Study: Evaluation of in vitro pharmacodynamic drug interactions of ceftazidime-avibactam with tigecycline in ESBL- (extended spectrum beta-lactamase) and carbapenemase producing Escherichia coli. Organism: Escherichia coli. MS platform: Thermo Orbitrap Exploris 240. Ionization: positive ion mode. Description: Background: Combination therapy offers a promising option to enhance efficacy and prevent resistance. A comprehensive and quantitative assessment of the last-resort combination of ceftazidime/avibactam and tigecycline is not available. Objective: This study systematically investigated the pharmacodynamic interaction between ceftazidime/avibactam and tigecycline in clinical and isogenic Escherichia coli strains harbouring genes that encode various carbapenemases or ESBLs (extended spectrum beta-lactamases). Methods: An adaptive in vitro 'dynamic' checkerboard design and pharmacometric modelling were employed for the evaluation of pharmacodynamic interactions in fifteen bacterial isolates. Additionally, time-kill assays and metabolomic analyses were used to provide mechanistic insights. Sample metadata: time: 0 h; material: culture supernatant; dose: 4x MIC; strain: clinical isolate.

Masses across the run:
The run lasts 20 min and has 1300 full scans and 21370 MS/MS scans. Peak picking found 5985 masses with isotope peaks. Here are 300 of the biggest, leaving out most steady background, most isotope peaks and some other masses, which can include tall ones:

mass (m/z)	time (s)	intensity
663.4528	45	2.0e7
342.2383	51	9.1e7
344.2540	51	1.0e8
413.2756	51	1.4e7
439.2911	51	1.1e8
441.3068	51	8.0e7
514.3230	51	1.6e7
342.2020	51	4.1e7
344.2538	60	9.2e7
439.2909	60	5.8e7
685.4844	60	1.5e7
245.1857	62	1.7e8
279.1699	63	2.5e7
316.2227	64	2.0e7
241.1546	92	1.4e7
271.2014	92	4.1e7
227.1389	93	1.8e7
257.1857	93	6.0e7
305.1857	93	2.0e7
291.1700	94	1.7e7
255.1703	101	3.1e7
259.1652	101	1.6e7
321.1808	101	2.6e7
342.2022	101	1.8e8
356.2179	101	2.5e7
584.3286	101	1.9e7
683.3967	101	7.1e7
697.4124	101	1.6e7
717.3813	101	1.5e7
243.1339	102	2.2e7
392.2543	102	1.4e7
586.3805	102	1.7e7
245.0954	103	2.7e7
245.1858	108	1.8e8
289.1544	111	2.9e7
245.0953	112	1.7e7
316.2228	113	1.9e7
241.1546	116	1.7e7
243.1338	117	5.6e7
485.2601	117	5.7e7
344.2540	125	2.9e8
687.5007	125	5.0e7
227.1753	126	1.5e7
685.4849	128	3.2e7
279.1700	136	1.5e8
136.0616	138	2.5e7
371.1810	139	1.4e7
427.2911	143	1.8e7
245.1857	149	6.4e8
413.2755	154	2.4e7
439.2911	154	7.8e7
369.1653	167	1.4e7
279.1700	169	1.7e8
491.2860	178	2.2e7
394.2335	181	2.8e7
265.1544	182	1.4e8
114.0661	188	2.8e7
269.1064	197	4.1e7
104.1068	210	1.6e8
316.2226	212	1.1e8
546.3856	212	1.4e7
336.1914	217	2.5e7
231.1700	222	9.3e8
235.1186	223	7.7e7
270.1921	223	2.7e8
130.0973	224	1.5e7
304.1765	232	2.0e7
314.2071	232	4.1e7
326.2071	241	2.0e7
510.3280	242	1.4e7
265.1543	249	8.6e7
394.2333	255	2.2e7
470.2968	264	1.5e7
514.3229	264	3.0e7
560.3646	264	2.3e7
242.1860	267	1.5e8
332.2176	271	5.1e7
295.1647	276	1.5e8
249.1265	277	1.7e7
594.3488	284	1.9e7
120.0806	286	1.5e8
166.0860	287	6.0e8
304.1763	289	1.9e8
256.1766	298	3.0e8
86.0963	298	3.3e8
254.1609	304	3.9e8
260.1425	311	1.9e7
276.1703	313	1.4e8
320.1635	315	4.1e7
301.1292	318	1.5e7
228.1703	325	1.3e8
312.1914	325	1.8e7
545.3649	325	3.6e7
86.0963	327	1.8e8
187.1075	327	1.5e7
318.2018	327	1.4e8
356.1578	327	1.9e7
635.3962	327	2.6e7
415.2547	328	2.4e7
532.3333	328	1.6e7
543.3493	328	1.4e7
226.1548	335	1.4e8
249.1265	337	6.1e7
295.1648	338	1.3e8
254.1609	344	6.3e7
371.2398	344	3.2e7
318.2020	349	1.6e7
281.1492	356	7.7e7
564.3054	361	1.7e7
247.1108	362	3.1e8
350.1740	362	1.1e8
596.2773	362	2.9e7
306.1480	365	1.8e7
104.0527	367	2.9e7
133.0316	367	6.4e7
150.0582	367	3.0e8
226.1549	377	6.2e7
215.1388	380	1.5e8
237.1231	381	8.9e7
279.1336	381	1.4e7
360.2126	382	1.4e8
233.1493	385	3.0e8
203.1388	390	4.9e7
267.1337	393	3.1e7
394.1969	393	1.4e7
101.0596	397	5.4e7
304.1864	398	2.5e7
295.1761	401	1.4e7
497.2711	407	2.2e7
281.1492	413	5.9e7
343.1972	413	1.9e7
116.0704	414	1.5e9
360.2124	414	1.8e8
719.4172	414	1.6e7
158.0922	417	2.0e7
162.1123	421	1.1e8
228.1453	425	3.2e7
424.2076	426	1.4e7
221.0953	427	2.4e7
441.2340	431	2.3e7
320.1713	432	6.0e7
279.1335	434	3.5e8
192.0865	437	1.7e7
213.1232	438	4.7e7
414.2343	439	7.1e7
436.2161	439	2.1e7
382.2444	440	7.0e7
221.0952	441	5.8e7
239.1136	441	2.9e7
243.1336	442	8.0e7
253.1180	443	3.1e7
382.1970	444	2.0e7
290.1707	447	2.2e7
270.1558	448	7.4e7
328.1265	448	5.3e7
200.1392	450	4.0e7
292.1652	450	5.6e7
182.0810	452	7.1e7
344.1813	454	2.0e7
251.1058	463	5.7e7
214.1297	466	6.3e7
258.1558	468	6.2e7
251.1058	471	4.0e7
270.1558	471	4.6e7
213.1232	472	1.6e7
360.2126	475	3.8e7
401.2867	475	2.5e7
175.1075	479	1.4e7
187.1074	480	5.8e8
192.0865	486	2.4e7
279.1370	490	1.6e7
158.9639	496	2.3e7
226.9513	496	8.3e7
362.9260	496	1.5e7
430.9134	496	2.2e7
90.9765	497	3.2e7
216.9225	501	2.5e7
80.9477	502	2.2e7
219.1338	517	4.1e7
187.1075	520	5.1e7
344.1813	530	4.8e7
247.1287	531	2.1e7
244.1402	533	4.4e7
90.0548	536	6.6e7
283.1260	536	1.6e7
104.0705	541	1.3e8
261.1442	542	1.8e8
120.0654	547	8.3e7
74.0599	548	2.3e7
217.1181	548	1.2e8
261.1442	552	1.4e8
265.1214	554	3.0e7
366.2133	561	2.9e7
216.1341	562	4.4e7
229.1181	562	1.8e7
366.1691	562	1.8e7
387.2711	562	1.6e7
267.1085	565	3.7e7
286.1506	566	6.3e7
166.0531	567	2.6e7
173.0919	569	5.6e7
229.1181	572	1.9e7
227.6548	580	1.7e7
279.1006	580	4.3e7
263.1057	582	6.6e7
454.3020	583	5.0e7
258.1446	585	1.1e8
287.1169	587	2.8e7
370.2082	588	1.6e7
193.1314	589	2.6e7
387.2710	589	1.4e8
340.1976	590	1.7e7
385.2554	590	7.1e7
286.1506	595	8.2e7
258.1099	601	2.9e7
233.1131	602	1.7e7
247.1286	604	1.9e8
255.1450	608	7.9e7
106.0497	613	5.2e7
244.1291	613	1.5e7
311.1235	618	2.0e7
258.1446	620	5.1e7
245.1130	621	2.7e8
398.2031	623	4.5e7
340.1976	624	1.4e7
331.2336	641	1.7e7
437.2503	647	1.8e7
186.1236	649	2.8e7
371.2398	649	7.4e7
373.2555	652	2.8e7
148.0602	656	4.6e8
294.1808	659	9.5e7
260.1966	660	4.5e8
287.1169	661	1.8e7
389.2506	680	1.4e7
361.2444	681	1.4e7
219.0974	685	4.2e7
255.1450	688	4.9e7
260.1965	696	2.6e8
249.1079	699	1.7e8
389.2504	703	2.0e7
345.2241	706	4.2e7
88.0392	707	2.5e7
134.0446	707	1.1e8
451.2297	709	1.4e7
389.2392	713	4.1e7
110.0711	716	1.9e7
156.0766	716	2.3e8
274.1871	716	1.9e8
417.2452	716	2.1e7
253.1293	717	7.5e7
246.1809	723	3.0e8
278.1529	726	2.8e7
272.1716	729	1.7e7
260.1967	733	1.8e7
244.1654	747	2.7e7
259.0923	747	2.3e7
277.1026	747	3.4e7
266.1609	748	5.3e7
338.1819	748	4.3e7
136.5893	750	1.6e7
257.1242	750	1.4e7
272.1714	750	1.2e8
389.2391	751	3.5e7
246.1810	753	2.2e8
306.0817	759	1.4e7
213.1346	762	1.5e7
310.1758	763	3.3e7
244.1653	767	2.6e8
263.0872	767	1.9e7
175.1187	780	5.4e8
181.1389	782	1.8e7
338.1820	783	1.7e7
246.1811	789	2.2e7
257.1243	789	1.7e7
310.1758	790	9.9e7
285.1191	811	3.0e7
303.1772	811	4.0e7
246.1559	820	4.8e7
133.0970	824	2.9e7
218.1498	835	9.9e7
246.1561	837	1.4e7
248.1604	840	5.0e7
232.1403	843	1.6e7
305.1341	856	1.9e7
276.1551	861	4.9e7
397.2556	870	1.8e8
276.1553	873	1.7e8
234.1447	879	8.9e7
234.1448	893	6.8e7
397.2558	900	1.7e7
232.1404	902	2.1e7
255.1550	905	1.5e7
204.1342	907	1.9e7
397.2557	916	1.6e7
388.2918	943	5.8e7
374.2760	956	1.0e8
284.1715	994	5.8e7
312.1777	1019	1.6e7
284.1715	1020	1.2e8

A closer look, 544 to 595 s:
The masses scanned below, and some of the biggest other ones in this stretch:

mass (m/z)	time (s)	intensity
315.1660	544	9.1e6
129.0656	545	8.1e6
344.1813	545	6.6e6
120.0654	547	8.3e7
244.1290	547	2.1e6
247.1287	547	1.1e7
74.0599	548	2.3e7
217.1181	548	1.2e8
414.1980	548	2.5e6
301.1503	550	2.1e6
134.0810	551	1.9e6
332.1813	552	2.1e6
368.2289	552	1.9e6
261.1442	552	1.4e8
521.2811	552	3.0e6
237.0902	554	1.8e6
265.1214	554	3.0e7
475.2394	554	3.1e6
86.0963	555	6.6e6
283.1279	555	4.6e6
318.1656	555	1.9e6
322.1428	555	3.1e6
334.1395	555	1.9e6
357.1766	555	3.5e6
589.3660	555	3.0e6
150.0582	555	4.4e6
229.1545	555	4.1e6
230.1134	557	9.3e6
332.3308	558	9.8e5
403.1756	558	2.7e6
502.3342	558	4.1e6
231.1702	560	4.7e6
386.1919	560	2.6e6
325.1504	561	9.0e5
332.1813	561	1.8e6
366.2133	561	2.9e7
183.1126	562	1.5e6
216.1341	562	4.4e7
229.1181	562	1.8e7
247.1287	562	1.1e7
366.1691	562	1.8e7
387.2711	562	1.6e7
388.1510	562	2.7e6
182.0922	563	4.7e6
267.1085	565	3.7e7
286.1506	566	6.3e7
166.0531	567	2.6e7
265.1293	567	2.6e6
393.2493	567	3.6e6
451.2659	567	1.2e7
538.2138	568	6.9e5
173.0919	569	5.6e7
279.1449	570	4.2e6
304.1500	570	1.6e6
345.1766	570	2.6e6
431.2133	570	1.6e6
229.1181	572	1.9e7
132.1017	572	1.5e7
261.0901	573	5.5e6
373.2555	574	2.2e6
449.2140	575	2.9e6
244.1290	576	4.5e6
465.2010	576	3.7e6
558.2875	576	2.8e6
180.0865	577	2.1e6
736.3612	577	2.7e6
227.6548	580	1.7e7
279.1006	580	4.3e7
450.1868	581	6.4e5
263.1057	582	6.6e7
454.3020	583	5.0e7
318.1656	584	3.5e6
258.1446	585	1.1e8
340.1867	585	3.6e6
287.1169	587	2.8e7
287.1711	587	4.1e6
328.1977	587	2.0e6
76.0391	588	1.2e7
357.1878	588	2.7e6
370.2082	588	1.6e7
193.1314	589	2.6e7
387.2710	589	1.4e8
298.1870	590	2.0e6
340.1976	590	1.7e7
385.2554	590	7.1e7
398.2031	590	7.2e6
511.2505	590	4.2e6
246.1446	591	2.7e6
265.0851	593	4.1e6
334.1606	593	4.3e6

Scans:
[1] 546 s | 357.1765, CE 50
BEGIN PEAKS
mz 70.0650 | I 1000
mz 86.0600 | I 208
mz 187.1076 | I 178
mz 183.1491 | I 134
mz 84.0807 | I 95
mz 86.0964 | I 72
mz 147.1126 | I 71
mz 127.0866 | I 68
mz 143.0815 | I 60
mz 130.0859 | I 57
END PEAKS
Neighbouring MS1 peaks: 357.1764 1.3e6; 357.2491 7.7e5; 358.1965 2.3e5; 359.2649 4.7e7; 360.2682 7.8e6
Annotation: Likely formula C15H24N4O6 ([M+H]+, ion C15H25N4O6+). Estimated probability 1.00.
Candidates for C15H24N4O6 [M+H]+, with the chance of each:
  CC(NC(=O)C1CCCN1C(=O)CNC(=O)C1CC(O)CN1)C(=O)O (in silico): 18%
  none of these: 82%
Annotated peaks:
  187.1076 = C8H15N2O3+ (C7H10N2O3 lost)
  183.1491 = C10H19N2O+ (C5H6N2O5 lost)
  147.1126 = C6H15N2O2+
  143.0815 = C6H11N2O2+
  130.0859 = C6H12NO2+
  127.0866 = C6H11N2O+
  86.0964 = C5H12N+
  86.0600 = C4H8NO+
  84.0807 = C5H10N+
  70.0650 = C4H8N+

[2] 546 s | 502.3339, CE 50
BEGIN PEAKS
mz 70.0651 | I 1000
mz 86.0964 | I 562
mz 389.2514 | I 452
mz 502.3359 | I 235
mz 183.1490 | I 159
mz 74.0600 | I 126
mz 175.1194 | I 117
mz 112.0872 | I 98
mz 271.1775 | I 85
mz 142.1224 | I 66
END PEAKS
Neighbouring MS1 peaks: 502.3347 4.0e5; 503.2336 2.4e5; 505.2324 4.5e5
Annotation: Likely formula C22H43N7O6 ([M+H]+, ion C22H44N7O6+). Estimated probability 0.97.
Annotated peaks:
  502.3359 = C22H44N7O6+ precursor
  183.1490 = C10H19N2O+
  175.1194 = C6H15N4O2+
  142.1224 = C8H16NO+
  112.0872 = C5H10N3+
  86.0964 = C5H12N+
  74.0600 = C3H8NO+
  70.0651 = C4H8N+

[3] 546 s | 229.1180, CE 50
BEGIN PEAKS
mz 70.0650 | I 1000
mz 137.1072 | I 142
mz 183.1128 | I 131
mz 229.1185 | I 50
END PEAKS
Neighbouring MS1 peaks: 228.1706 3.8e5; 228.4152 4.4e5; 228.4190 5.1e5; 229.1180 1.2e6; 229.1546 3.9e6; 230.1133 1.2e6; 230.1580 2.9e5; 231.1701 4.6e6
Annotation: Likely formula C10H16N2O4 ([M+H]+, ion C10H17N2O4+). Estimated probability 0.93. Likely class: Carboxylic acids and derivatives.
Annotated peaks:
  229.1185 = C10H17N2O4+ precursor
  183.1128 = C9H15N2O2+ (CH2O2 lost)
  137.1072 = C8H13N2+ (C2H4O4 lost)
  70.0650 = C4H8N+ (C6H9NO4 lost)

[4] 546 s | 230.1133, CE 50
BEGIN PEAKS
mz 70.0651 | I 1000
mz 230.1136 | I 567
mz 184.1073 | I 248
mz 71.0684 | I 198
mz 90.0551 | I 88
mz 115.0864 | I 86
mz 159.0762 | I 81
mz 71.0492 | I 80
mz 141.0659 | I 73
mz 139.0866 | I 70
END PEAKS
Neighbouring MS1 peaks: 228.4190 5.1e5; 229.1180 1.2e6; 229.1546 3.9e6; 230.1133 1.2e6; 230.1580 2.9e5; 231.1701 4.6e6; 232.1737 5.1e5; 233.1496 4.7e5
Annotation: The ion is C9H16N3O4+. Estimated probability 0.99. Likely class: Carboxylic acids and derivatives.
Annotated peaks:
  230.1136 = C9H16N3O4+ precursor
  184.1073 = C8H14N3O2+ (CH2O2 lost)
  159.0762 = C6H11N2O3+ (C3H5NO lost)
  141.0659 = C6H9N2O2+ (C3H7NO2 lost)
  139.0866 = C7H11N2O+ (C2H5NO3 lost)
  115.0864 = C5H11N2O+ (C4H5NO3 lost)
  90.0551 = C3H8NO2+ (C6H8N2O2 lost)
  71.0492 = C4H7O+ (C5H9N3O3 lost)
  70.0651 = C4H8N+ (C5H8N2O4 lost)

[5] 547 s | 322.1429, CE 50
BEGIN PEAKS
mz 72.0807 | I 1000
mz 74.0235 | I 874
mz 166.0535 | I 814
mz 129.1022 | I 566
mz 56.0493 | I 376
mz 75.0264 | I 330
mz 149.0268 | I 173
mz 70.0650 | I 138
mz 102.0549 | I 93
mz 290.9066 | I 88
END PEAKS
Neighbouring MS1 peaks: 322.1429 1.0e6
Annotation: Likely formula C12H23N3O5S ([M+H]+, ion C12H24N3O5S+). Estimated probability 0.99.
Candidates for C12H23N3O5S [M+H]+, with the chance of each:
  CC(C)C(NC(=O)CN)C(=O)NC(CCS(C)=O)C(=O)O (in silico): 11%
  CC(C)C(N)C(=O)NCC(=O)NC(CCS(C)=O)C(=O)O (in silico): 3%
  none of these: 86%
Annotated peaks:
  166.0535 = C5H12NO3S+ (C7H12N2O2 lost)
  149.0268 = C5H9O3S+ (C7H15N3O2 lost)
  129.1022 = C6H13N2O+ (C6H11NO4S lost)
  102.0549 = C4H8NO2+
  74.0235 = C2H4NO2+
  72.0807 = C4H10N+
  70.0650 = C4H8N+
  56.0493 = C3H6N+

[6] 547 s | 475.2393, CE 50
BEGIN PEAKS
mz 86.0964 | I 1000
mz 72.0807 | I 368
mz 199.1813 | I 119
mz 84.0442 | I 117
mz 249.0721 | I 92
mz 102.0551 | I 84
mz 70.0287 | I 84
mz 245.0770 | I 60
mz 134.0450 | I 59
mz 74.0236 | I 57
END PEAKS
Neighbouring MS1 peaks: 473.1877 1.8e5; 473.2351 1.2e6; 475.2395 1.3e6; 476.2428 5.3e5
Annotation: The ion is C20H35N4O9+. Estimated probability 1.00. Likely class: Polypeptides.
Annotated peaks:
  249.0721 = C8H13N2O7+
  245.0770 = C9H13N2O6+
  199.1813 = C11H23N2O+
  134.0450 = C4H8NO4+
  102.0551 = C4H8NO2+
  86.0964 = C5H12N+
  84.0442 = C4H6NO+
  74.0236 = C2H4NO2+
  72.0807 = C4H10N+
  70.0287 = C3H4NO+

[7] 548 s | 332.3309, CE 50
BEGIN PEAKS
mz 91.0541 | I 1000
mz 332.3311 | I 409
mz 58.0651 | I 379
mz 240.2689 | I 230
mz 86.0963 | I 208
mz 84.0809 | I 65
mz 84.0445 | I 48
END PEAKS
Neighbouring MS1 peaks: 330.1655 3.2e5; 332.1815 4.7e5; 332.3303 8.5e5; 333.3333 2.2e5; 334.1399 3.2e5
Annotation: The ion is C23H42N+. Estimated probability 1.00. Likely class: Benzene and substituted derivatives.
Annotated peaks:
  332.3311 = C23H42N+ precursor
  240.2689 = C16H34N+ (C7H8 lost)
  91.0541 = C7H7+
  86.0963 = C5H12N+
  84.0809 = C5H10N+
  58.0651 = C3H8N+

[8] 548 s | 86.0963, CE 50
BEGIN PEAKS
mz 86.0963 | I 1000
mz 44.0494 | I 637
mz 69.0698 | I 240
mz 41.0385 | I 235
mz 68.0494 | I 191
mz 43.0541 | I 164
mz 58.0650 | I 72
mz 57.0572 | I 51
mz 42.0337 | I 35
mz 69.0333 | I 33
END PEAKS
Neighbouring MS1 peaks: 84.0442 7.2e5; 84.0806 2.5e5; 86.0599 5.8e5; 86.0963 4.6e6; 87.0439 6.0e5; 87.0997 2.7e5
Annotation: The ion is C5H12N+. Estimated probability 1.00.
Annotated peaks:
  86.0963 = C5H12N+ precursor
  69.0698 = C5H9+ (NH3 lost)
  58.0650 = C3H8N+ (C2H4 lost)
  44.0494 = C2H6N+ (C3H6 lost)
  43.0541 = C3H7+ (C2H5N lost)
  42.0337 = C2H4N+ (C3H8 lost)
  41.0385 = C3H5+ (C2H7N lost)

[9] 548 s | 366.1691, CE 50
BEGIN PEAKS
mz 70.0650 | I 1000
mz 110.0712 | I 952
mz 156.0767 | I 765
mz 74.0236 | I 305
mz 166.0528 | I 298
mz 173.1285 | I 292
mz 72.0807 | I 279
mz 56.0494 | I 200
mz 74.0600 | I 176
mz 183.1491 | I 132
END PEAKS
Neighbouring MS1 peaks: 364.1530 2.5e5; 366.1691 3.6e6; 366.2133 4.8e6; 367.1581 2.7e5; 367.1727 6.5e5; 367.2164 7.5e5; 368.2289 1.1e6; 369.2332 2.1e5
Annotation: Likely formula C14H27N3O6S ([M+H]+, ion C14H28N3O6S+). Estimated probability 0.99. Likely class: Polypeptides.
Candidates for C14H27N3O6S [M+H]+, with the chance of each:
  CC(C)C(NC(=O)C(N)C(C)O)C(=O)NC(CCS(C)=O)C(=O)O (in silico): 18%
  none of these: 82%
Annotated peaks:
  183.1491 = C10H19N2O+ (C4H9NO5S lost)
  173.1285 = C8H17N2O2+ (C6H11NO4S lost)
  166.0528 = C5H12NO3S+
  156.0767 = C6H10N3O2+
  110.0712 = C5H8N3+
  74.0600 = C3H8NO+
  74.0236 = C2H4NO2+
  72.0807 = C4H10N+
  70.0650 = C4H8N+
  56.0494 = C3H6N+

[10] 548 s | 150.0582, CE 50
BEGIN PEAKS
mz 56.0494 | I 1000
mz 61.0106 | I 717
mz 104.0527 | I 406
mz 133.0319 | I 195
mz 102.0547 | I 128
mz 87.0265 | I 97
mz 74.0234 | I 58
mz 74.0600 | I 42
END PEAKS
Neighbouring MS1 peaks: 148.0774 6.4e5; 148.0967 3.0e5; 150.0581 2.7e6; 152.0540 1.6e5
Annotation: Neutral formula C5H11NO2S ([M+H]+); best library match Methionine, SMILES S(C)CCC(N)C(=O)O. Belongs to Organic acids and derivatives / Carboxylic acids and derivatives.
Annotated peaks:
  133.0319 = C5H9O2S+ (NH3 lost)
  104.0527 = C4H10NS+ (CH2O2 lost)
  102.0547 = C4H8NO2+ (CH4S lost)
  87.0265 = C4H7S+ (CH5NO2 lost)
  74.0600 = C3H8NO+ (C2H4OS lost)
  74.0234 = C2H4NO2+ (C3H8S lost)
  61.0106 = C2H5S+ (C3H7NO2 lost)
  56.0494 = C3H6N+ (C2H6O2S lost)

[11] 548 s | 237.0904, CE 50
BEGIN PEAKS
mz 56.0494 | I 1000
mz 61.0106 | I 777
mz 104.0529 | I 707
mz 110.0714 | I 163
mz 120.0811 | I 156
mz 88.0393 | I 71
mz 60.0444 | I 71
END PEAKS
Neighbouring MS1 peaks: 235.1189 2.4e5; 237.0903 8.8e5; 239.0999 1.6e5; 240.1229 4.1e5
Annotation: Likely formula C8H16N2O4S ([M+H]+, ion C8H17N2O4S+). Estimated probability 1.00. Likely class: Carboxylic acids and derivatives.
Candidates for C8H16N2O4S [M+H]+, with the chance of each:
  CSCCC(N)C(=O)NC(CO)C(=O)O: 46%
  none of these: 54%
Annotated peaks:
  120.0811 = C8H10N+
  104.0529 = C4H10NS+ (C4H7NO4 lost)
  88.0393 = C3H6NO2+ (C5H11NO2S lost)
  61.0106 = C2H5S+ (C6H12N2O4 lost)
  60.0444 = C2H6NO+ (C6H11NO3S lost)
  56.0494 = C3H6N+ (C5H11NO4S lost)

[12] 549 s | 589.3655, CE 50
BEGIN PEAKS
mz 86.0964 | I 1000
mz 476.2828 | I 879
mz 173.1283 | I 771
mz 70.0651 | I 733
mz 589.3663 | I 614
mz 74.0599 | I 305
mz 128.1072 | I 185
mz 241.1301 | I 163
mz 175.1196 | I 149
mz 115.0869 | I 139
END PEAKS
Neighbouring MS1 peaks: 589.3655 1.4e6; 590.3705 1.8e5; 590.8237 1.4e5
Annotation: Likely formula C25H48N8O8 ([M+H]+, ion C25H49N8O8+). Estimated probability 0.98.
Annotated peaks:
  589.3663 = C25H49N8O8+ precursor
  476.2828 = C19H38N7O7+ (C6H11NO lost)
  241.1301 = C10H17N4O3+
  175.1196 = C6H15N4O2+
  173.1283 = C8H17N2O2+
  128.1072 = C7H14NO+
  115.0869 = C5H11N2O+
  86.0964 = C5H12N+
  74.0599 = C3H8NO+
  70.0651 = C4H8N+

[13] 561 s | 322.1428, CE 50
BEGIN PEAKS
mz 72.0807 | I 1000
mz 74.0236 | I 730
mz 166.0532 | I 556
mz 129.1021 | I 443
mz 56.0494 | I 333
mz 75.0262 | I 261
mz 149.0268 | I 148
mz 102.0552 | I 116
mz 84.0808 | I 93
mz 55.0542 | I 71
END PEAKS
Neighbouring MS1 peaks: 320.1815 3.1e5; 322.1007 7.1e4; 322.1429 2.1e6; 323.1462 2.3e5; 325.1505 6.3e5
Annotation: Likely formula C12H23N3O5S ([M+H]+, ion C12H24N3O5S+). Estimated probability 0.99. Likely class: Polypeptides.
Candidates for C12H23N3O5S [M+H]+, with the chance of each:
  CC(C)C(NC(=O)CN)C(=O)NC(CCS(C)=O)C(=O)O (in silico): 11%
  CC(C)C(N)C(=O)NCC(=O)NC(CCS(C)=O)C(=O)O (in silico): 3%
  none of these: 86%
Annotated peaks:
  166.0532 = C5H12NO3S+ (C7H12N2O2 lost)
  149.0268 = C5H9O3S+ (C7H15N3O2 lost)
  129.1021 = C6H13N2O+ (C6H11NO4S lost)
  102.0552 = C4H8NO2+
  84.0808 = C5H10N+
  74.0236 = C2H4NO2+
  72.0807 = C4H10N+
  56.0494 = C3H6N+
  55.0542 = C4H7+

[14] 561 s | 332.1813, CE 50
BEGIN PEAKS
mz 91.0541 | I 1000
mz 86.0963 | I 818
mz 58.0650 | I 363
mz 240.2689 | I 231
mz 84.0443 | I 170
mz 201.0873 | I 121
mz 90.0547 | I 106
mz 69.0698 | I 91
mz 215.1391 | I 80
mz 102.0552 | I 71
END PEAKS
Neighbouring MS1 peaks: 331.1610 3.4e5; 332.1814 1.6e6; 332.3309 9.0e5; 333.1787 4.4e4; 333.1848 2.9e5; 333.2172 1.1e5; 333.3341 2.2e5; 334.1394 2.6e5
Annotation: Likely formula C14H25N3O6 ([M+H]+, ion C14H26N3O6+). Estimated probability 0.97. Likely class: Polypeptides.
Candidates for C14H25N3O6 [M+H]+, with the chance of each:
  Ile-Ala-Glu, CCC(C)C(N)C(=O)NC(C)C(=O)NC(CCC(=O)O)C(=O)O: 27%
  Ala-Ile-Glu, CCC(C)C(NC(=O)C(C)N)C(=O)NC(CCC(=O)O)C(=O)O: 13%
  none of these: 60%
Annotated peaks:
  215.1391 = C10H19N2O3+ (C4H7NO3 lost)
  201.0873 = C8H13N2O4+ (C6H13NO2 lost)
  102.0552 = C4H8NO2+
  91.0541 = C7H7+
  90.0547 = C3H8NO2+
  86.0963 = C5H12N+
  84.0443 = C4H6NO+
  69.0698 = C5H9+
  58.0650 = C3H8N+

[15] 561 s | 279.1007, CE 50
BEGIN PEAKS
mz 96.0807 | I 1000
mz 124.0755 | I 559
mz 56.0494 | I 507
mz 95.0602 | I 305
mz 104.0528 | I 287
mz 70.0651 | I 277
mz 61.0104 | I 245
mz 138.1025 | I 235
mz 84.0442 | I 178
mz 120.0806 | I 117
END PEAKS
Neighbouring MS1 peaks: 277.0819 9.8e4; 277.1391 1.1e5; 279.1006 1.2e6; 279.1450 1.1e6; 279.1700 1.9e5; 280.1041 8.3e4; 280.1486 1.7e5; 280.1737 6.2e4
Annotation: Likely formula C10H18N2O5S ([M+H]+, ion C10H19N2O5S+). Estimated probability 0.92. Likely class: Carboxylic acids and derivatives.
Candidates for C10H18N2O5S [M+H]+, with the chance of each:
  Met-Glu, CSCCC(N)C(=O)NC(CCC(=O)O)C(=O)O: 11%
  gamma-Glutamylmethionine, CSCCC(NC(=O)CCC(N)C(=O)O)C(=O)O: 5%
  none of these: 84%
Annotated peaks:
  124.0755 = C7H10NO+ (C3H9NO4S lost)
  120.0806 = C8H10N+
  104.0528 = C4H10NS+ (C6H9NO5 lost)
  96.0807 = C6H10N+ (C4H9NO5S lost)
  95.0602 = C5H7N2+ (C5H12O5S lost)
  84.0442 = C4H6NO+ (C6H13NO4S lost)
  70.0651 = C4H8N+
  61.0104 = C2H5S+
  56.0494 = C3H6N+

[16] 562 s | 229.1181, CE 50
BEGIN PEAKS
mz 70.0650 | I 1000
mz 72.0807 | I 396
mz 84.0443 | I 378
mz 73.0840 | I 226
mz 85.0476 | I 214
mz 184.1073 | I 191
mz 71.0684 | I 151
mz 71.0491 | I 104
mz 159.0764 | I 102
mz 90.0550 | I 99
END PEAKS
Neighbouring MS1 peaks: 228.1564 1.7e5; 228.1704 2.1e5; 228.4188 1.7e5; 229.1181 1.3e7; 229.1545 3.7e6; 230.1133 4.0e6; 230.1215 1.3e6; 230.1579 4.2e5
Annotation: The ion is C10H17N2O4+. Estimated probability 0.95. Likely class: Carboxylic acids and derivatives.
Annotated peaks:
  159.0764 = C6H11N2O3+ (C4H6O lost)
  90.0550 = C3H8NO2+ (C7H9NO2 lost)
  84.0443 = C4H6NO+ (C6H11NO3 lost)
  72.0807 = C4H10N+ (C6H7NO4 lost)
  71.0491 = C4H7O+ (C6H10N2O3 lost)
  70.0650 = C4H8N+ (C6H9NO4 lost)

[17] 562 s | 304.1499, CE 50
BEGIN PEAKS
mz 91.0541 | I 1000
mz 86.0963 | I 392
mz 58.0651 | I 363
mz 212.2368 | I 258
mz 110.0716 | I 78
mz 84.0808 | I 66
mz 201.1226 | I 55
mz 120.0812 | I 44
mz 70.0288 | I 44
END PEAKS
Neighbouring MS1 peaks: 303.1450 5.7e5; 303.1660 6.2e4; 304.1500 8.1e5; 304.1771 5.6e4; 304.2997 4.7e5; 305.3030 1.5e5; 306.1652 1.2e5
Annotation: Likely formula C12H21N3O6 ([M+H]+, ion C12H22N3O6+). Estimated probability 0.95.
Annotated peaks:
  201.1226 = C9H17N2O3+ (C3H5NO3 lost)
  120.0812 = C8H10N+ (C4H12N2O6 lost)
  110.0716 = C5H8N3+ (C7H14O6 lost)
  91.0541 = C7H7+
  86.0963 = C5H12N+
  84.0808 = C5H10N+
  70.0288 = C3H4NO+
  58.0651 = C3H8N+

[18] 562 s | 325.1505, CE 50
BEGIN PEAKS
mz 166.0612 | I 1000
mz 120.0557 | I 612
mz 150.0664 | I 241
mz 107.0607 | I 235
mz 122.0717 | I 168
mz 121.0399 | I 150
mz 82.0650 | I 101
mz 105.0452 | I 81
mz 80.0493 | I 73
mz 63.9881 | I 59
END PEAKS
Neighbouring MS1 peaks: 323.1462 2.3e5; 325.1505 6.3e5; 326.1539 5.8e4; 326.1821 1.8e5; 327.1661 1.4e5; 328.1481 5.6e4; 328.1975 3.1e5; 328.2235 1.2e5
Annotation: The ion is C14H21N4O5+. Estimated probability 0.97.
Annotated peaks:
  166.0612 = C7H8N3O2+ (C7H13NO3 lost)
  150.0664 = C7H8N3O+ (C7H13NO4 lost)
  122.0717 = C6H8N3+
  121.0399 = C6H5N2O+
  120.0557 = C6H6N3+
  107.0607 = C6H7N2+
  105.0452 = C6H5N2+
  82.0650 = C5H8N+
  80.0493 = C5H6N+

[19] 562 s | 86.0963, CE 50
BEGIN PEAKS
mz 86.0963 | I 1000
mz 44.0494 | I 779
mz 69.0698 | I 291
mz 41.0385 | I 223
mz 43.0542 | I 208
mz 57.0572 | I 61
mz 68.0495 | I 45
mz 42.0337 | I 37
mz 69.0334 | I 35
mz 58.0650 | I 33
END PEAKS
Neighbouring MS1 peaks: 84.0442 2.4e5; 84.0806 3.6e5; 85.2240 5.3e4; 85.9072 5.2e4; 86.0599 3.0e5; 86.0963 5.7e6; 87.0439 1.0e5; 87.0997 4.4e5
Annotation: The ion is C5H12N+. Possibly formed in the source. Estimated probability 1.00.
Annotated peaks:
  86.0963 = C5H12N+ precursor
  69.0698 = C5H9+ (NH3 lost)
  58.0650 = C3H8N+ (C2H4 lost)
  44.0494 = C2H6N+ (C3H6 lost)
  43.0542 = C3H7+ (C2H5N lost)
  42.0337 = C2H4N+ (C3H8 lost)
  41.0385 = C3H5+ (C2H7N lost)

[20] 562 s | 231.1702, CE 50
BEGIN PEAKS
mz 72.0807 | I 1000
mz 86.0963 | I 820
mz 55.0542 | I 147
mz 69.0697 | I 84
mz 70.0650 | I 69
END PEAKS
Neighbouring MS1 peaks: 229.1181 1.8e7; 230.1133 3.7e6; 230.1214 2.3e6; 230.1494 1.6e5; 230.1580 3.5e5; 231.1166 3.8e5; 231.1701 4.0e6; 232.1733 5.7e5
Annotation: Likely formula C11H22N2O3 ([M+H]+, ion C11H23N2O3+). Estimated probability 0.98. Likely class: Carboxylic acids and derivatives.
Annotated peaks:
  86.0963 = C5H12N+ (C6H11NO3 lost)
  72.0807 = C4H10N+ (C7H13NO3 lost)
  70.0650 = C4H8N+ (C7H15NO3 lost)
  69.0697 = C5H9+ (C6H14N2O3 lost)
  55.0542 = C4H7+ (C7H16N2O3 lost)

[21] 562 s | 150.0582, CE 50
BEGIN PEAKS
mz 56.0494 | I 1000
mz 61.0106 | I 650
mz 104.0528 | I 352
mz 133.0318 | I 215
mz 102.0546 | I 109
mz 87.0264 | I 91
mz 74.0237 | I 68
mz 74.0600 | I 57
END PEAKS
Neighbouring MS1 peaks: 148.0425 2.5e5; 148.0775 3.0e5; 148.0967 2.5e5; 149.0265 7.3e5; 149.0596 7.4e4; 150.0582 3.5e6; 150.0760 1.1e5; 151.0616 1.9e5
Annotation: Putatively Methionine (C5H11NO2S, [M+H]+): CSCCC(N)C(=O)O.
Annotated peaks:
  133.0318 = C5H9O2S+ (NH3 lost)
  104.0528 = C4H10NS+ (CH2O2 lost)
  102.0546 = C4H8NO2+ (CH4S lost)
  87.0264 = C4H7S+ (CH5NO2 lost)
  74.0600 = C3H8NO+ (C2H4OS lost)
  74.0237 = C2H4NO2+ (C3H8S lost)
  61.0106 = C2H5S+ (C3H7NO2 lost)
  56.0494 = C3H6N+ (C2H6O2S lost)

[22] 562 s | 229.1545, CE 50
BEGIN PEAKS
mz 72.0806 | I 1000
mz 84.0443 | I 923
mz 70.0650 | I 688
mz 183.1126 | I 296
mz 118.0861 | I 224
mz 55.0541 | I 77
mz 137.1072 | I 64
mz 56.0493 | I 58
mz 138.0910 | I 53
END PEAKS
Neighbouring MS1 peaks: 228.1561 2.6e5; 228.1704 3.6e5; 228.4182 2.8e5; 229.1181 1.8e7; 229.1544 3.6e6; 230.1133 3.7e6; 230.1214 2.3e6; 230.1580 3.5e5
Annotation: The ion is C11H21N2O3+. Estimated probability 0.99. Likely class: Carboxylic acids and derivatives. Possibly formed in the source.
Annotated peaks:
  183.1126 = C9H15N2O2+ (C2H6O lost)
  138.0910 = C8H12NO+ (C3H9NO2 lost)
  137.1072 = C8H13N2+ (C3H8O3 lost)
  118.0861 = C5H12NO2+ (C6H9NO lost)
  84.0443 = C4H6NO+ (C7H15NO2 lost)
  72.0806 = C4H10N+ (C7H11NO3 lost)
  70.0650 = C4H8N+ (C7H13NO3 lost)
  56.0493 = C3H6N+ (C8H15NO3 lost)
  55.0541 = C4H7+ (C7H14N2O3 lost)

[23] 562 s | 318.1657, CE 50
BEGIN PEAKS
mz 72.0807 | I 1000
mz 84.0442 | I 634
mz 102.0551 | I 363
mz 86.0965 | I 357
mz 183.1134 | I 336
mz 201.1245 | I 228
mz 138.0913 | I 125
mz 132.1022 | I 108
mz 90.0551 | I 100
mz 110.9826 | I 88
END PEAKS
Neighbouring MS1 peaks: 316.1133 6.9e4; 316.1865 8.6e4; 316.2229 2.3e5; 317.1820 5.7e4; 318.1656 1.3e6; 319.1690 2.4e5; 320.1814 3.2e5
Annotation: Likely formula C13H23N3O6 ([M+H]+, ion C13H24N3O6+). Estimated probability 1.00.
Candidates for C13H23N3O6 [M+H]+, with the chance of each:
  Glu-Val-Ala, CC(NC(=O)C(NC(=O)C(N)CCC(=O)O)C(C)C)C(=O)O: 22%
  none of these: 78%
Annotated peaks:
  183.1134 = C9H15N2O2+ (C4H9NO4 lost)
  138.0913 = C8H12NO+ (C5H12N2O5 lost)
  132.1022 = C6H14NO2+ (C7H10N2O4 lost)
  102.0551 = C4H8NO2+
  90.0551 = C3H8NO2+
  86.0965 = C5H12N+
  84.0442 = C4H6NO+
  72.0807 = C4H10N+

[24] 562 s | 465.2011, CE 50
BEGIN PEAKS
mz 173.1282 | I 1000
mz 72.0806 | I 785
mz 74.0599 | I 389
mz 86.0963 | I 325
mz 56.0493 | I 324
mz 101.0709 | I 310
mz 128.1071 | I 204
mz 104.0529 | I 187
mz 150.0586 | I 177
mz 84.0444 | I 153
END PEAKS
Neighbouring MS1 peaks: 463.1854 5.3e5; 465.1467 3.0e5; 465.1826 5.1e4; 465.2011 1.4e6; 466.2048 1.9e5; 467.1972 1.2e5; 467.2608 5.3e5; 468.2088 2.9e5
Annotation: Likely formula C18H32N4O8S ([M+H]+, ion C18H33N4O8S+). Estimated probability 0.99. Likely class: Carboxylic acids and derivatives.
Candidates for C18H32N4O8S [M+H]+, with the chance of each:
  CSCCC(NC(=O)C(CC(=O)O)NC(=O)C(NC(=O)C(N)C(C)O)C(C)C)C(=O)O (in silico): 6%
  CSCCC(NC(=O)CC(NC(=O)C(NC(=O)C(N)C(C)O)C(C)C)C(=O)O)C(=O)O (in silico): 5%
  none of these: 89%
Annotated peaks:
  173.1282 = C8H17N2O2+
  150.0586 = C5H12NO2S+
  128.1071 = C7H14NO+
  104.0529 = C4H10NS+
  101.0709 = C4H9N2O+
  86.0963 = C5H12N+
  84.0444 = C4H6NO+
  74.0599 = C3H8NO+
  72.0806 = C4H10N+
  56.0493 = C3H6N+

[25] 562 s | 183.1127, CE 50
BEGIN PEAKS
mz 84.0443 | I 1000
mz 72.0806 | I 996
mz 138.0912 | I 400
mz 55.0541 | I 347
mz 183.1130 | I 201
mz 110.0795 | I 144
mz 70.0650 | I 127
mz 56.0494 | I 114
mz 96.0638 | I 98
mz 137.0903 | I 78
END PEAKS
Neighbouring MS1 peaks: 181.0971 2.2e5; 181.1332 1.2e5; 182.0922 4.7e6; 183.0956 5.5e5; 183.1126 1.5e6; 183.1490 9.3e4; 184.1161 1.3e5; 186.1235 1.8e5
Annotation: The ion is C9H15N2O2+. Estimated probability 0.99. Likely class: Carboxylic acids and derivatives.
Annotated peaks:
  183.1130 = C9H15N2O2+ precursor
  138.0912 = C8H12NO+ (CH3NO lost)
  84.0443 = C4H6NO+ (C5H9NO lost)
  72.0806 = C4H10N+ (C5H5NO2 lost)
  70.0650 = C4H8N+ (C5H7NO2 lost)
  56.0494 = C3H6N+ (C6H9NO2 lost)
  55.0541 = C4H7+ (C5H8N2O2 lost)

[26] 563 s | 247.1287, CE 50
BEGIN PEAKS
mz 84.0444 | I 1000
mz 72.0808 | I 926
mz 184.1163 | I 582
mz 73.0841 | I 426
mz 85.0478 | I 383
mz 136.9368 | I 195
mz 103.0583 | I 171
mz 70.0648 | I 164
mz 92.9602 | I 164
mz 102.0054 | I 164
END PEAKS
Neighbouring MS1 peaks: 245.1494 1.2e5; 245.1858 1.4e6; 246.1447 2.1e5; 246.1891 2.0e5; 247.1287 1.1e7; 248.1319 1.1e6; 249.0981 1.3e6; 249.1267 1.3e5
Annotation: Likely formula C10H18N2O5 ([M+H]+, ion C10H19N2O5+). Estimated probability 0.95. Likely class: Carboxylic acids and derivatives.
Candidates for C10H18N2O5 [M+H]+, with the chance of each:
  H-glu-val-oh, CC(C)C(NC(=O)C(N)CCC(=O)O)C(=O)O: 41%
  gamma-glutamylvaline, CC(C)C(NC(=O)CCC(N)C(=O)O)C(=O)O: 4%
  none of these: 55%
Annotated peaks:
  84.0444 = C4H6NO+ (C6H13NO4 lost)
  72.0808 = C4H10N+ (C6H9NO5 lost)
  70.0648 = C4H8N+ (C6H11NO5 lost)

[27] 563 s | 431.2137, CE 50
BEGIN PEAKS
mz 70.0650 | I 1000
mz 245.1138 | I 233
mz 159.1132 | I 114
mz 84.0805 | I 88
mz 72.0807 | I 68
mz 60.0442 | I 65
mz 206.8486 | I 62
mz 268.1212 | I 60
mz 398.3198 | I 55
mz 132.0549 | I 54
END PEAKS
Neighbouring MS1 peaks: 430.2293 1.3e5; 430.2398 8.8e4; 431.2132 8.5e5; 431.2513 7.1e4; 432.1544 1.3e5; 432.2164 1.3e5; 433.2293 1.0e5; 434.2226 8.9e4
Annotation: Likely formula C18H30N4O8 ([M+H]+, ion C18H31N4O8+). Estimated probability 0.99.
Candidates for C18H30N4O8 [M+H]+, with the chance of each:
  CC(C)C(NC(=O)C(N)CO)C(=O)N1CCCC1C(=O)NC(CCC(=O)O)C(=O)O (in silico): 15%
  none of these: 85%
Annotated peaks:
  245.1138 = C10H17N2O5+ (C8H14N2O3 lost)
  159.1132 = C7H15N2O2+
  132.0549 = C7H6N3+
  84.0805 = C5H10N+
  72.0807 = C4H10N+
  70.0650 = C4H8N+
  60.0442 = C2H6NO+

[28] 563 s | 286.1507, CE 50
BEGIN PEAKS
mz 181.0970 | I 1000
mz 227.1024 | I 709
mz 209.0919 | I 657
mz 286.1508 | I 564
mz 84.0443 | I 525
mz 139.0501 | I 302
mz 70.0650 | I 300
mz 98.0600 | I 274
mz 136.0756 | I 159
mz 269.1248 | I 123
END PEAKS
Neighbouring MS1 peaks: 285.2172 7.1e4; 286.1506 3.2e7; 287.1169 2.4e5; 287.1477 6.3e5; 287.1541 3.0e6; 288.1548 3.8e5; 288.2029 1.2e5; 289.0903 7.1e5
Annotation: Likely formula C11H19N5O4 ([M+H]+, ion C11H20N5O4+). Estimated probability 0.99.
Candidates for C11H19N5O4 [M+H]+, with the chance of each:
  cyclo(L-arginyl-glutamyl), N=C(N)NCCCC1NC(=O)C(CCC(=O)O)NC1=O: 48%
  none of these: 52%
Annotated peaks:
  286.1508 = C11H20N5O4+ precursor
  269.1248 = C11H17N4O4+ (NH3 lost)
  227.1024 = C10H15N2O4+ (CH5N3 lost)
  209.0919 = C10H13N2O3+ (CH7N3O lost)
  181.0970 = C9H13N2O2+ (C2H7N3O2 lost)
  139.0501 = C6H7N2O2+ (C5H13N3O2 lost)
  136.0756 = C8H10NO+ (C3H10N4O3 lost)
  98.0600 = C5H8NO+ (C6H12N4O3 lost)
  84.0443 = C4H6NO+
  70.0650 = C4H8N+

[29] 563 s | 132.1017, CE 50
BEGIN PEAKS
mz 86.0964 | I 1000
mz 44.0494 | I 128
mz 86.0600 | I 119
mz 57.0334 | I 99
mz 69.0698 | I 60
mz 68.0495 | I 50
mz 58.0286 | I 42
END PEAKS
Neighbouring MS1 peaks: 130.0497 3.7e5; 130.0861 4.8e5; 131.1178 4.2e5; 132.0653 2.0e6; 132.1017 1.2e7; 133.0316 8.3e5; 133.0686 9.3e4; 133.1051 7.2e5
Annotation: Formula C6H13NO2, ion [M+H]+. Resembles Leucine (CC(C)CC(N)C(=O)O) but not peak for peak; possibly an isomer. Could also be Norleucine (CCCCC(N)C(=O)O). Belongs to Carboxylic acids and derivatives.
Annotated peaks:
  86.0964 = C5H12N+ (CH2O2 lost)
  69.0698 = C5H9+ (CH5NO2 lost)
  44.0494 = C2H6N+ (C4H8O2 lost)

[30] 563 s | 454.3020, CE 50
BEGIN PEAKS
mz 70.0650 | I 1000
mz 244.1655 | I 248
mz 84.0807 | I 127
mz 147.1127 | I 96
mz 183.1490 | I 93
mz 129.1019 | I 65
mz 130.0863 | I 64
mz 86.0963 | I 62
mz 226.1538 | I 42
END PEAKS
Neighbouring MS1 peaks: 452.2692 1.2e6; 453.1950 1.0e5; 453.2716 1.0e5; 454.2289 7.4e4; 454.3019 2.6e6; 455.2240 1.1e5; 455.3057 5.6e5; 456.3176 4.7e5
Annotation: The ion is C22H40N5O5+. Estimated probability 1.00. Likely class: Polypeptides.
Annotated peaks:
  244.1655 = C11H22N3O3+
  226.1538 = C11H20N3O2+
  183.1490 = C10H19N2O+
  147.1127 = C6H15N2O2+
  130.0863 = C6H12NO2+
  129.1019 = C6H13N2O+
  86.0963 = C5H12N+
  84.0807 = C5H10N+
  70.0650 = C4H8N+

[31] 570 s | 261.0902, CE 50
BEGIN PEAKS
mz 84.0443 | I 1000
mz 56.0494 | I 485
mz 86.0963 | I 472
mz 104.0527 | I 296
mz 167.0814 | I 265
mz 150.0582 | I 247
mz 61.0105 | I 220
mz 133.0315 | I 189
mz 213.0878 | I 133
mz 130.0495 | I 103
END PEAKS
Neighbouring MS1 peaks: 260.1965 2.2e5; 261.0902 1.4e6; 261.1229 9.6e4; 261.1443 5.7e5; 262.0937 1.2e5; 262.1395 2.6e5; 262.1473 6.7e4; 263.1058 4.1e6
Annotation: Tentative: PyroGlu-Met (C10H16N2O4S, [M+H]+), CSCCC(NC(=O)C1CCC(=O)N1)C(=O)O, or a close isomer. Compound class: Carboxylic acids and derivatives.
Annotated peaks:
  213.0878 = C9H13N2O4+ (CH4S lost)
  167.0814 = C8H11N2O2+ (C2H6O2S lost)
  150.0582 = C5H12NO2S+ (C5H5NO2 lost)
  133.0315 = C5H9O2S+ (C5H8N2O2 lost)
  130.0495 = C5H8NO3+ (C5H9NOS lost)
  104.0527 = C4H10NS+ (C6H7NO4 lost)
  86.0963 = C5H12N+ (C5H5NO4S lost)
  84.0443 = C4H6NO+ (C6H11NO3S lost)

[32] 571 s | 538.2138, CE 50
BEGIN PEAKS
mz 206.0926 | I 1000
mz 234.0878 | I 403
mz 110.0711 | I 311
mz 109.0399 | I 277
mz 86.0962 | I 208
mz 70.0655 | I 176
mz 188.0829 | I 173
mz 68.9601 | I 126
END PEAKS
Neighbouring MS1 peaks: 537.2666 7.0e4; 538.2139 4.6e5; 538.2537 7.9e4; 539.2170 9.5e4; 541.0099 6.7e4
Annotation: Fragments with one fitting formula: 110.0711 C5H8N3+, 109.0399 C5H5N2O+, 86.0962 C5H12N+, 70.0655 C4H8N+. Formula candidates: C23H32N5O10+, score 0.22. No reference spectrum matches.

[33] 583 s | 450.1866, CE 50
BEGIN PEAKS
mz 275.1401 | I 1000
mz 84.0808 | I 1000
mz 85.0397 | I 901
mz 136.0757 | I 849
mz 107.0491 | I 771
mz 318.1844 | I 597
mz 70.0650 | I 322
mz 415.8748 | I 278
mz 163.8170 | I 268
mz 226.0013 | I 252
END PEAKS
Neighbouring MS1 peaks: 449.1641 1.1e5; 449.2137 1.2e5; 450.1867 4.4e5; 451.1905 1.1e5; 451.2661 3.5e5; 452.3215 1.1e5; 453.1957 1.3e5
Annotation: Fragments with one fitting formula: 136.0757 C8H10NO+, 107.0491 C7H7O+, 85.0397 C3H5N2O+, 84.0808 C5H10N+, 70.0650 C4H8N+. Formula: undetermined. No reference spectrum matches.

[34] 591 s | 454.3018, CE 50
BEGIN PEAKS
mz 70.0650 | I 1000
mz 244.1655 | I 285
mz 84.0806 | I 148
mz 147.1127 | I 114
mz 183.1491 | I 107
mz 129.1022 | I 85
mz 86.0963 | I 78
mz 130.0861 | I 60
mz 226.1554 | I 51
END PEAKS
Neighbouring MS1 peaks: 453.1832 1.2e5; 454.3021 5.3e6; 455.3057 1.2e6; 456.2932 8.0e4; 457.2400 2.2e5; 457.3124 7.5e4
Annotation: Likely formula C22H39N5O5 ([M+H]+, ion C22H40N5O5+). Estimated probability 0.99. Likely class: Polypeptides.
Candidates for C22H39N5O5 [M+H]+, with the chance of each:
  CCC(C)C(N)C(=O)N1CCCC1C(=O)N1CCCC1C(=O)NC(CCCCN)C(=O)O (in silico): 20%
  none of these: 80%
Annotated peaks:
  244.1655 = C11H22N3O3+
  226.1554 = C11H20N3O2+
  183.1491 = C10H19N2O+
  147.1127 = C6H15N2O2+
  130.0861 = C6H12NO2+
  129.1022 = C6H13N2O+
  86.0963 = C5H12N+
  84.0806 = C5H10N+
  70.0650 = C4H8N+

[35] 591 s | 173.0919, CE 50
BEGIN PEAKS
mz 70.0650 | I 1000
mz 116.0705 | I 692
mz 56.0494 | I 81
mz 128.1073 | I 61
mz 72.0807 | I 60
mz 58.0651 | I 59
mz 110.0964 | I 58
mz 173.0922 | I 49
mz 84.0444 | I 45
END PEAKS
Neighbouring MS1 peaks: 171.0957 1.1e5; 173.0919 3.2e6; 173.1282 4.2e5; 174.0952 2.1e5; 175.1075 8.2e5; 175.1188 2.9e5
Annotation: [M+H]+ of C7H12N2O3: Glycyl-L-proline, NCC(=O)N1CCCC1C(=O)O, or an isomer much like it. Estimated probability 0.94.
Annotated peaks:
  173.0922 = C7H13N2O3+ precursor
  116.0705 = C5H10NO2+ (C2H3NO lost)
  84.0444 = C4H6NO+ (C3H7NO2 lost)
  72.0807 = C4H10N+ (C3H3NO3 lost)
  70.0650 = C4H8N+ (C3H5NO3 lost)
  58.0651 = C3H8N+ (C4H5NO3 lost)
  56.0494 = C3H6N+ (C4H7NO3 lost)

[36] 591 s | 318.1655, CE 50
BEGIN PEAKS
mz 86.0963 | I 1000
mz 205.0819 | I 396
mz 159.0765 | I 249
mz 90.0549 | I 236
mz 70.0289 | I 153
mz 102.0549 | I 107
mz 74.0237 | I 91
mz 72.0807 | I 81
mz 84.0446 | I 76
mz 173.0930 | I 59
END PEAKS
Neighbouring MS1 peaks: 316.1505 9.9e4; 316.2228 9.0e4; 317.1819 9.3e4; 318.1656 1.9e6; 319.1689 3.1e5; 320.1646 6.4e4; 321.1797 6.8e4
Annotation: Likely formula C13H23N3O6 ([M+H]+, ion C13H24N3O6+). Estimated probability 1.00. Likely class: Carboxylic acids and derivatives.
Candidates for C13H23N3O6 [M+H]+, with the chance of each:
  Leu-Asp-Ala, CC(C)CC(N)C(=O)NC(CC(=O)O)C(=O)NC(C)C(=O)O: 15%
  Ile-Asp-Ala, CCC(C)C(N)C(=O)NC(CC(=O)O)C(=O)NC(C)C(=O)O: 8%
  none of these: 77%
Annotated peaks:
  205.0819 = C7H13N2O5+ (C6H11NO lost)
  159.0765 = C6H11N2O3+ (C7H13NO3 lost)
  102.0549 = C4H8NO2+
  90.0549 = C3H8NO2+
  86.0963 = C5H12N+
  84.0446 = C4H6NO+
  74.0237 = C2H4NO2+
  72.0807 = C4H10N+
  70.0289 = C3H4NO+

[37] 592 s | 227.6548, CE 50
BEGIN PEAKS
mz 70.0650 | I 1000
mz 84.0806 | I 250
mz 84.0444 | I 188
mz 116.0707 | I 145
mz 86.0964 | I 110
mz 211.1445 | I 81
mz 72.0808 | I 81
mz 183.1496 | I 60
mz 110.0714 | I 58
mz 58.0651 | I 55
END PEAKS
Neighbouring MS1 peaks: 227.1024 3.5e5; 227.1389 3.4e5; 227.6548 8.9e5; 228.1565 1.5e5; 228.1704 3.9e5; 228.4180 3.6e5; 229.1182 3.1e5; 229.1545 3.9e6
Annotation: Likely multiply charged ion. This ion alone may not settle the call. Estimated probability 0.90.

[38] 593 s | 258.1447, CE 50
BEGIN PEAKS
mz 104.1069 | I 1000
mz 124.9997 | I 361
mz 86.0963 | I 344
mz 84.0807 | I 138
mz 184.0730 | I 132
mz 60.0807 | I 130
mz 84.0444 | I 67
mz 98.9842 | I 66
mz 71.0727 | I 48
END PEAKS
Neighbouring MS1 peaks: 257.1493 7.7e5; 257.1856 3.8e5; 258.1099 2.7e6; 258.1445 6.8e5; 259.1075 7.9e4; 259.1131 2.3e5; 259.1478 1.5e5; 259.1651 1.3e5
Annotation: Best ion formula, uncertain: C11H20N3O4+. Estimated probability 0.84. Likely class: Carboxylic acids and derivatives. The spectrum may be mixed.
Annotated peaks:
  104.1069 = C5H14NO+ (C6H6N2O3 lost)
  86.0963 = C5H12N+ (C6H8N2O4 lost)
  84.0807 = C5H10N+ (C6H10N2O4 lost)
  84.0444 = C4H6NO+ (C7H14N2O3 lost)
  60.0807 = C3H10N+ (C8H10N2O4 lost)

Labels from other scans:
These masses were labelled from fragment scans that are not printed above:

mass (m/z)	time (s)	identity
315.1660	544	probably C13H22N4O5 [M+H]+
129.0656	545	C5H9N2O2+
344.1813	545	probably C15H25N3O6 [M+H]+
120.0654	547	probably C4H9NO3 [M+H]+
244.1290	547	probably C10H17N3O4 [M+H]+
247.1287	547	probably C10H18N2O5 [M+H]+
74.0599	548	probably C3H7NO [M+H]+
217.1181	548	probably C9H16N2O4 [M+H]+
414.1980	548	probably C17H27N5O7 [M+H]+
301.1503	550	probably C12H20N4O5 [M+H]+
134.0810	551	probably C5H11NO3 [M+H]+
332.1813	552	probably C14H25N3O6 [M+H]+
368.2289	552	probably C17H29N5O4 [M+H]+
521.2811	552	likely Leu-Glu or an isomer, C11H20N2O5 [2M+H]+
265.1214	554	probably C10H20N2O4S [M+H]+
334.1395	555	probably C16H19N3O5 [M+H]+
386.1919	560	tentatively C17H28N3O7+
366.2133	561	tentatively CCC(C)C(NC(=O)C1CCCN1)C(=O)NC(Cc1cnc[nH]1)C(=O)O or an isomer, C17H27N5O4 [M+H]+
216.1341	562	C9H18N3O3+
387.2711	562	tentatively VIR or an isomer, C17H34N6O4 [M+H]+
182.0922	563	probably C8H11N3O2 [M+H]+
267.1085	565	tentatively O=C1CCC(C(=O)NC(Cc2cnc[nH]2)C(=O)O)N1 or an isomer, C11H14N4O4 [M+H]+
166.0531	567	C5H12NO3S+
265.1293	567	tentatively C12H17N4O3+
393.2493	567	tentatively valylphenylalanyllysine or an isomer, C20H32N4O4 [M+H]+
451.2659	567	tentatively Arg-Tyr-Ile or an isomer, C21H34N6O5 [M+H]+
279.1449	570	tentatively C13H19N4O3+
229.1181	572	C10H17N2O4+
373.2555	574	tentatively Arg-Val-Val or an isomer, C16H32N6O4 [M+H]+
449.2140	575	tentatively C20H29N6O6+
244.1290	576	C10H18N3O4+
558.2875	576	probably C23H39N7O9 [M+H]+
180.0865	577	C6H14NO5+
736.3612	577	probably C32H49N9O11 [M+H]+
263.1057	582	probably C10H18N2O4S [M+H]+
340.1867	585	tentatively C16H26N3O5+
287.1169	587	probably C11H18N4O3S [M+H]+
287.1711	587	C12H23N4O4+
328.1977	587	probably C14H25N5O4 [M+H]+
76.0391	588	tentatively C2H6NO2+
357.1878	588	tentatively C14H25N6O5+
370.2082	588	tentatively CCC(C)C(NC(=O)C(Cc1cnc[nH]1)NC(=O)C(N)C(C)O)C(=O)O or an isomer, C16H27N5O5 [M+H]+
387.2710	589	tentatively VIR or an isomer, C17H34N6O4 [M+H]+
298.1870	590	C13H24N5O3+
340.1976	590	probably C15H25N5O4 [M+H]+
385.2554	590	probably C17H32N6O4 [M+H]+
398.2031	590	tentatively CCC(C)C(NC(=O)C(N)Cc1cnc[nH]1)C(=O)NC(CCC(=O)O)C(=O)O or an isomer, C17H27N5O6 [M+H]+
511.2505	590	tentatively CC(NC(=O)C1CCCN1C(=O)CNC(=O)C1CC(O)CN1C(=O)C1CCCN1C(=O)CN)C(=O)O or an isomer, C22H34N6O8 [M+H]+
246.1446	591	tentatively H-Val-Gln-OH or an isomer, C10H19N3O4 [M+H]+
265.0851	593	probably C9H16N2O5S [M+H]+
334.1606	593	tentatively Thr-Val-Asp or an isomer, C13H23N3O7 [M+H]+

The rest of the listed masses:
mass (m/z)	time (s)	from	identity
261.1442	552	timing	probably [M+H]+ of the molecule that gives 521.2811 (likely Leu-Glu or an isomer)
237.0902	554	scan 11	probably C8H16N2O4S [M+H]+
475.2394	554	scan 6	C20H35N4O9+
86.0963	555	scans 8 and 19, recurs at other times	C5H12N+ (perhaps background, or a peak's tail)
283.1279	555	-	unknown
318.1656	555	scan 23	probably C13H23N3O6 [M+H]+
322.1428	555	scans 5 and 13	probably C12H23N3O5S [M+H]+
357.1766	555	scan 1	probably C15H24N4O6 [M+H]+
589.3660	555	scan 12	probably C25H48N8O8 [M+H]+
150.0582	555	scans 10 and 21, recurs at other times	putatively Methionine, C5H11NO2S [M+H]+ (perhaps background, or a peak's tail)
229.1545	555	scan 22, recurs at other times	C11H21N2O3+ (perhaps background, or a peak's tail)
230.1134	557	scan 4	C9H16N3O4+
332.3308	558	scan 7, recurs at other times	C23H42N+ (perhaps background, or a peak's tail)
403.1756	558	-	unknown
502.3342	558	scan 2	probably C22H43N7O6 [M+H]+
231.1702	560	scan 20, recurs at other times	probably C11H22N2O3 [M+H]+ (perhaps background, or a peak's tail)
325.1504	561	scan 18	C14H21N4O5+
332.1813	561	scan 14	probably C14H25N3O6 [M+H]+
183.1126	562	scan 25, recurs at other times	C9H15N2O2+ (perhaps background, or a peak's tail)
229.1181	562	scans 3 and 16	probably C10H16N2O4 [M+H]+
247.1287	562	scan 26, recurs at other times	probably C10H18N2O5 [M+H]+ (perhaps background, or a peak's tail)
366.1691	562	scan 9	probably C14H27N3O6S [M+H]+
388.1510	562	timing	probably [M+Na]+ of the molecule that gives 366.1691 (C14H27N3O6S)
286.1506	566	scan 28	probably C11H19N5O4 [M+H]+
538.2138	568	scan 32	unknown
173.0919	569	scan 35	Glycyl-L-proline or an isomer, C7H12N2O3 [M+H]+
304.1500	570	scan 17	probably C12H21N3O6 [M+H]+
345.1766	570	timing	probably [2M+H]+ of the molecule that gives 173.0919 (Glycyl-L-proline or an isomer)
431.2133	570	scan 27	probably C18H30N4O8 [M+H]+
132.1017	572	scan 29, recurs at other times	tentatively Leucine or an isomer, C6H13NO2 [M+H]+ (perhaps background, or a peak's tail)
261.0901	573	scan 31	tentatively PyroGlu-Met or an isomer, C10H16N2O4S [M+H]+
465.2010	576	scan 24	probably C18H32N4O8S [M+H]+
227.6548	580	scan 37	probably a multiply charged ion
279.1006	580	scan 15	probably C10H18N2O5S [M+H]+
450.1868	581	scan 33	unknown
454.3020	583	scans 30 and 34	probably C22H39N5O5 [M+H]+
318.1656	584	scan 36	probably C13H23N3O6 [M+H]+
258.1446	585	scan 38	tentatively C11H20N3O4+ (the spectrum may be mixed)
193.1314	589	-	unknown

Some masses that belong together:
- At 552 s, 2 masses probably come from one molecule, likely Leu-Glu or an isomer (C11H20N2O5): 521.2811 [2M+H]+ and 261.1442 [M+H]+.
- At 562 s, 2 masses probably come from one molecule, C14H27N3O6S: 366.1691 [M+H]+ and 388.1510 [M+Na]+.
- At 569 s, 2 masses probably come from one molecule, Glycyl-L-proline or an isomer (C7H12N2O3): 173.0919 [M+H]+ and 345.1766 [2M+H]+.